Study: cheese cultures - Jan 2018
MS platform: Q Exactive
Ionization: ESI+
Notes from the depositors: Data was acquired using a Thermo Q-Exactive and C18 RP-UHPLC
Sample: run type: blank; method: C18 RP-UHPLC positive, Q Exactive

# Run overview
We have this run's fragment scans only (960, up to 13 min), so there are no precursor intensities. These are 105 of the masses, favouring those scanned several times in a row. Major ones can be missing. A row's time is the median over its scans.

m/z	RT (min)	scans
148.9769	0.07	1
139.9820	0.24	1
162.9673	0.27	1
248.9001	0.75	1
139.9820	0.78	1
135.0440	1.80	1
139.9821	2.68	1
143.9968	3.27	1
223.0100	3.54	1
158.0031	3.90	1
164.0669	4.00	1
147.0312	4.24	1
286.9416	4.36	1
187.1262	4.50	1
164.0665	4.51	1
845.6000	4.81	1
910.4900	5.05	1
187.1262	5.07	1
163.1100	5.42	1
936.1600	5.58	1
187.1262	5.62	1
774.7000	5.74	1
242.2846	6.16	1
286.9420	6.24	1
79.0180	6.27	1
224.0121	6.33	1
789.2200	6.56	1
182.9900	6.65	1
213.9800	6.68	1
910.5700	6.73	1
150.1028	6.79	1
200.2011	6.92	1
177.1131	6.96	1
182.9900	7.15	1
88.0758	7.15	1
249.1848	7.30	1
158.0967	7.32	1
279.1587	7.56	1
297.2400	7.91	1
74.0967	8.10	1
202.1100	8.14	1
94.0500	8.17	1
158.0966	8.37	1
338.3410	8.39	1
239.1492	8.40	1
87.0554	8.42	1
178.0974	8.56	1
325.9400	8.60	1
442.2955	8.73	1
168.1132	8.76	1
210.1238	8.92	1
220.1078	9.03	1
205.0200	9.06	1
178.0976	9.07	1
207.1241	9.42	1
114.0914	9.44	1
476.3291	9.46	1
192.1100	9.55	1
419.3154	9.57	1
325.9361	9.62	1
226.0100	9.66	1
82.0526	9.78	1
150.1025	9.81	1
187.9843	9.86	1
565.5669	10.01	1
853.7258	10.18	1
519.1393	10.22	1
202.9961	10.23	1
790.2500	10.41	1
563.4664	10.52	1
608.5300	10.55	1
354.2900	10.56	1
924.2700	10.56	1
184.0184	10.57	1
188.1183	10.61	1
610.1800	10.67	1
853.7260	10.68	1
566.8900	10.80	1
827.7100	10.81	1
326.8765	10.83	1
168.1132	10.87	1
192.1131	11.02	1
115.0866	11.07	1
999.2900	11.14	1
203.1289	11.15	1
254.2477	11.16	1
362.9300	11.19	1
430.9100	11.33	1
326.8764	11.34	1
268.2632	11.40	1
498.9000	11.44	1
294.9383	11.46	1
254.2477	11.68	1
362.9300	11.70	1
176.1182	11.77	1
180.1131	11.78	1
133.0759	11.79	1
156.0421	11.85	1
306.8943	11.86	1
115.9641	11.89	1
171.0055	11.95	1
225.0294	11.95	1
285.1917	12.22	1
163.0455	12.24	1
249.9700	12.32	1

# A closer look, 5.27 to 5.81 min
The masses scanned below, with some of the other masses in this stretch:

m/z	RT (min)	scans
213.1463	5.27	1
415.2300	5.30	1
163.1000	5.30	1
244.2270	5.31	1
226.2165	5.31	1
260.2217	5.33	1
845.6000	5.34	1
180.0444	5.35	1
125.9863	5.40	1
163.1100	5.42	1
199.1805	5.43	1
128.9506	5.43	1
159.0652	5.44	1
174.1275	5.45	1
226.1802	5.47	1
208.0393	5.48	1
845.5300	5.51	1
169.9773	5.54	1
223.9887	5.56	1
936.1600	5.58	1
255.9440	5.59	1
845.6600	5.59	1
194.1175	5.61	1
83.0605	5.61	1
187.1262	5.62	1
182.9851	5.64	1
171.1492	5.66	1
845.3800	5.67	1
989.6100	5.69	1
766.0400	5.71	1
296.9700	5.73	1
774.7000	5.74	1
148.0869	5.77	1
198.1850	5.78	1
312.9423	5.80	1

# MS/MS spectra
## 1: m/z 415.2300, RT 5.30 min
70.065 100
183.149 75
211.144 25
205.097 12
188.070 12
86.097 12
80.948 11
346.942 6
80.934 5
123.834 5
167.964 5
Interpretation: C22H31N4O4+; most likely C22H30N4O4 as [M+H]+. No structure assigned. This scan alone may not settle the call.
Peaks:
  70.065 = C4H8N+
  86.097 = C5H12N+
  183.149 = C10H19N2O+
  188.070 = C11H10NO2+
  205.097 = C11H13N2O2+
  211.144 = C11H19N2O2+
Chance of each structure for C22H30N4O4 [M+H]+:
  CC(C)CC(NC(=O)C1CCCN1)C(=O)NC(Cc1c[nH]c2ccccc12)C(=O)O 0.17
  CCC(C)C(NC(=O)C1CCCN1)C(=O)NC(Cc1c[nH]c2ccccc12)C(=O)O 0.07
  none of these 0.76

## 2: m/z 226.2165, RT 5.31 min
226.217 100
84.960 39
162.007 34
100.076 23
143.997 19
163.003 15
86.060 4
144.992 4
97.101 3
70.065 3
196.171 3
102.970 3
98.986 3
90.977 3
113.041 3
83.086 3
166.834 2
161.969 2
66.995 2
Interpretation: Ion formula C14H28NO+; adduct and structure open. Another ion of the same compound would help confirm this.

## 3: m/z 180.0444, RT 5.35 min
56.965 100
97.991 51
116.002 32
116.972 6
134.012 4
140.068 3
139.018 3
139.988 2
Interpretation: Reads as calcium adduct ion (CaC6H10N3O+).

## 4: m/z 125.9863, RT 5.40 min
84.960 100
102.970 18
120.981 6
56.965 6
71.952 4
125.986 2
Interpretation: Reads as calcium adduct ion (CaC3H4NO2+).

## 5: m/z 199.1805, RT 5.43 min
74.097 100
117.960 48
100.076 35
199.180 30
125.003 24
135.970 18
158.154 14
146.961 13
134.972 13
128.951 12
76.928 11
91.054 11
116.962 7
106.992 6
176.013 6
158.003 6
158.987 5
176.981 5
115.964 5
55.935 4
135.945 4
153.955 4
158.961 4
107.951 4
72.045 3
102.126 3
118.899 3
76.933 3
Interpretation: C11H23N2O+; most likely C11H22N2O as [M+H]+. No structure assigned. Class: Organic carbonic acids and derivatives.
Peaks:
  74.097 = C4H12N+
  91.054 = C7H7+
  100.076 = C5H10NO+ (loss of C6H13N)
  158.154 = C9H20NO+ (loss of C2H3N)
  199.180 = C11H23N2O+ precursor
Chance of each structure for C11H22N2O [M+H]+:
  3-cyclohexyl-1,1-diethylurea, CCN(CC)C(=O)NC1CCCCC1 0.34
  none of these 0.66

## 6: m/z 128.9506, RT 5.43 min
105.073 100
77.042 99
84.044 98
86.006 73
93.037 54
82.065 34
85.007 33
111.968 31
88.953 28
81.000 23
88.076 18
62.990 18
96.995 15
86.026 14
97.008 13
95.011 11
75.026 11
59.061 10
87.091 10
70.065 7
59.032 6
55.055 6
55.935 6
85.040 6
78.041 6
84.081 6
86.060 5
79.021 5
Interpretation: Tentative composition C2H3Cl2O2+. This spectrum alone may not be enough to confirm it. Much of the strong signal is not assigned to this ion.

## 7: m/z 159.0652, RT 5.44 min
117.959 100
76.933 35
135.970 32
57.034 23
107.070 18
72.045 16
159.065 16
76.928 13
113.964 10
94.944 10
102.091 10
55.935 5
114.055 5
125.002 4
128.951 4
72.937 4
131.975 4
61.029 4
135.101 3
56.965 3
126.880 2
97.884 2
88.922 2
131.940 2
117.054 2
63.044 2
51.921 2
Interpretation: Tentative composition C7H11O4+. This spectrum alone may not be enough to confirm it. Much of the strong signal is not assigned to this ion.

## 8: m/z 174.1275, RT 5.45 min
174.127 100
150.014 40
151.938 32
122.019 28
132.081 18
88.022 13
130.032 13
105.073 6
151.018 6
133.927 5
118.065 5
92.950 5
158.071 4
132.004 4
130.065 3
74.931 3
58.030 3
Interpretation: Tentative composition C12H16N+. This spectrum alone may not be enough to confirm it. Much of the strong signal is not assigned to this ion.

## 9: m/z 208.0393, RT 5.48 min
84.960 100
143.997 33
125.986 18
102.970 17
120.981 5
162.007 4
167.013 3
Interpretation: Reads as calcium adduct ion (CaC7H10N3O2+).

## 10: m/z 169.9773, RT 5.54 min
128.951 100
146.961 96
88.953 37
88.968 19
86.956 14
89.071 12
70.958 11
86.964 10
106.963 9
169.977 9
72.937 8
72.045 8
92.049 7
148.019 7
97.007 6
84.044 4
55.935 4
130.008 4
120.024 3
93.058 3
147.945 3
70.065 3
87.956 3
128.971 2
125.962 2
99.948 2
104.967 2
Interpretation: Reads as inorganic or metal-containing ion.

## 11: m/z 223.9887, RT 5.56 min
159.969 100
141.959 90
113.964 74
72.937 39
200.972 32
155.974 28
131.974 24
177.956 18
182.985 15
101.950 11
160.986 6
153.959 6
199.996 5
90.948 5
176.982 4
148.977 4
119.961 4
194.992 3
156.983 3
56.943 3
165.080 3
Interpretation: Reads as inorganic or metal-containing ion.

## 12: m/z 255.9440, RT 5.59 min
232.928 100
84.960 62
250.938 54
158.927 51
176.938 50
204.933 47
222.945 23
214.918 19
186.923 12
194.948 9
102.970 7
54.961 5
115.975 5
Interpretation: Reads as inorganic or metal-containing ion.

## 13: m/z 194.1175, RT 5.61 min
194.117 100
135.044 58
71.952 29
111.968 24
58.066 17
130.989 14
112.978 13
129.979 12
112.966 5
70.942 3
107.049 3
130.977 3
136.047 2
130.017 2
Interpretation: C11H16NO2+; most likely C11H16NO2 as [M]+. No structure assigned.

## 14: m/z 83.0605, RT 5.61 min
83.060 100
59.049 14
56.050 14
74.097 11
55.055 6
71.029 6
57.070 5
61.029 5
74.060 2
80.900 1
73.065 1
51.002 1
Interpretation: Ion formula C4H7N2+; adduct and structure open.

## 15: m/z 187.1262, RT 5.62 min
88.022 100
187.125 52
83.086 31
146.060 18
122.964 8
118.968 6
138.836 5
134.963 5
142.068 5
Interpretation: Tentatively 3-cyclohexyl-1,1-dimethylthiourea, CN(C)C(=S)NC1CCCCC1 (C9H18N2S, [M+H]+). This scan alone may not settle the call.
Peaks:
  83.086 = C6H11+
  88.022 = C3H6NS+ (loss of C6H13N)
  142.068 = C7H12NS+ (loss of C2H7N)
  187.125 = C9H19N2S+ precursor
Chance of each structure for C9H18N2S [M+H]+:
  3-cyclohexyl-1,1-dimethylthiourea, CN(C)C(=S)NC1CCCCC1 0.53
  none of these 0.47

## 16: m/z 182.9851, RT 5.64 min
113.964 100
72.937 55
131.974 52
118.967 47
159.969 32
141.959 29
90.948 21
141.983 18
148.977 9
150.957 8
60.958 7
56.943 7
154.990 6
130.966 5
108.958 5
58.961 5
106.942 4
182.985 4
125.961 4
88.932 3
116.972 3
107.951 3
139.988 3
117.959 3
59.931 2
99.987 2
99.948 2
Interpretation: Reads as inorganic or metal-containing ion.

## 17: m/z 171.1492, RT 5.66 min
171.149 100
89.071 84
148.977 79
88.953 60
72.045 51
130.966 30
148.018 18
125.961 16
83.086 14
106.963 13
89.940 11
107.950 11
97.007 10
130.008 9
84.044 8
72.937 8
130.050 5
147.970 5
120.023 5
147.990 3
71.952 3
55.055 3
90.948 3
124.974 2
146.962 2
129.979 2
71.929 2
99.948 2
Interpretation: Ion formula C9H19N2O+; adduct and structure open.

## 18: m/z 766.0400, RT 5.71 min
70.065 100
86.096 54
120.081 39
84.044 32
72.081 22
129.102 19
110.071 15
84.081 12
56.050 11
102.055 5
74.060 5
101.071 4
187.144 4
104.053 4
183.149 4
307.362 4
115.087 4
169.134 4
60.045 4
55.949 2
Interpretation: Small ions: 86.096 C5H12N+, 84.081 C5H10N+, 72.081 C4H10N+, 70.065 C4H8N+, 56.050 C3H6N+. Commonly read as 86.096 (leucine or isoleucine immonium), 70.065 (proline immonium), though other structures fit.

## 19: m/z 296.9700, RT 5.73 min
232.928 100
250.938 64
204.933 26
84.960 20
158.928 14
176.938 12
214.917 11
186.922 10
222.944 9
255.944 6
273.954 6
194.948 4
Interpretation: Reads as inorganic or metal-containing ion.

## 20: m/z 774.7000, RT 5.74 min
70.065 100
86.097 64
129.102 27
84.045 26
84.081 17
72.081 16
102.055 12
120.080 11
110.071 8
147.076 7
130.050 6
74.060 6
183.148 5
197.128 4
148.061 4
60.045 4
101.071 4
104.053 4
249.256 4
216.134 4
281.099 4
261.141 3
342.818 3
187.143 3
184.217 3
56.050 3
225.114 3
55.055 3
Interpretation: Small ions: 102.055 C4H8NO2+, 86.097 C5H12N+, 84.081 C5H10N+, 74.060 C3H8NO+, 72.081 C4H10N+, 70.065 C4H8N+. Commonly read as 86.097 (leucine or isoleucine immonium), 84.081 (lysine or pipecolate immonium), 70.065 (proline immonium), though other structures fit.

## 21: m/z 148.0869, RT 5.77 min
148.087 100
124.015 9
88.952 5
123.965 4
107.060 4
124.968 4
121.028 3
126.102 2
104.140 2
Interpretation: Tentative composition C8H10N3+. Another ion of the same compound would help confirm this.

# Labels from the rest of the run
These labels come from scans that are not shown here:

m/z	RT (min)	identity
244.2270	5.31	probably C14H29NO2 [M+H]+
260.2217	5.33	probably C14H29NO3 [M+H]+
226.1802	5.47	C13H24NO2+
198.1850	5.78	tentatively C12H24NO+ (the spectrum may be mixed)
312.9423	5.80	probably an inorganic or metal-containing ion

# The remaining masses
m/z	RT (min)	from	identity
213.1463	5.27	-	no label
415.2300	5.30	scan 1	probably C22H30N4O4 [M+H]+
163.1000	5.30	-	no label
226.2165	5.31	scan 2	probably C14H28NO+
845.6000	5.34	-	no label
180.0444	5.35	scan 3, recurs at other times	probably a calcium adduct ion (perhaps background, or a peak's tail)
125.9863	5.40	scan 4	probably a calcium adduct ion
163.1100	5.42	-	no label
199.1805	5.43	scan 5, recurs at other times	probably C11H22N2O [M+H]+ (perhaps background, or a peak's tail)
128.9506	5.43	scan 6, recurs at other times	tentatively C2H3Cl2O2+ (the spectrum may be mixed) (perhaps background, or a peak's tail)
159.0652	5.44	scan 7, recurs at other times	tentatively C7H11O4+ (the spectrum may be mixed) (perhaps background, or a peak's tail)
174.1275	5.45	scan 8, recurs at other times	tentatively C12H16N+ (the spectrum may be mixed) (perhaps background, or a peak's tail)
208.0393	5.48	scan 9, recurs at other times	probably a calcium adduct ion (perhaps background, or a peak's tail)
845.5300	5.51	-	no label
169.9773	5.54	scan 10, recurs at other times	probably an inorganic or metal-containing ion (perhaps background, or a peak's tail)
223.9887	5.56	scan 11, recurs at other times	probably an inorganic or metal-containing ion (perhaps background, or a peak's tail)
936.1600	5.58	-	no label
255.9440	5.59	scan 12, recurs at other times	probably an inorganic or metal-containing ion (perhaps background, or a peak's tail)
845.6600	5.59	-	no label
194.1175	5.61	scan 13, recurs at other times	probably C11H16NO2 [M]+ (perhaps background, or a peak's tail)
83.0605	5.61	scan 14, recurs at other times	probably C4H7N2+ (perhaps background, or a peak's tail)
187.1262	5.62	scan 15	tentatively 3-cyclohexyl-1,1-dimethylthiourea, C9H18N2S [M+H]+
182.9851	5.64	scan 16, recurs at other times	probably an inorganic or metal-containing ion (perhaps background, or a peak's tail)
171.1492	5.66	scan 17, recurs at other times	probably C9H19N2O+ (perhaps background, or a peak's tail)
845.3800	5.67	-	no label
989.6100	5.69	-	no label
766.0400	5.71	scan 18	no label
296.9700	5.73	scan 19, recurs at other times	probably an inorganic or metal-containing ion (perhaps background, or a peak's tail)
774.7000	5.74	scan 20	no label
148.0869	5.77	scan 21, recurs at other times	tentatively C8H10N3+ (perhaps background, or a peak's tail)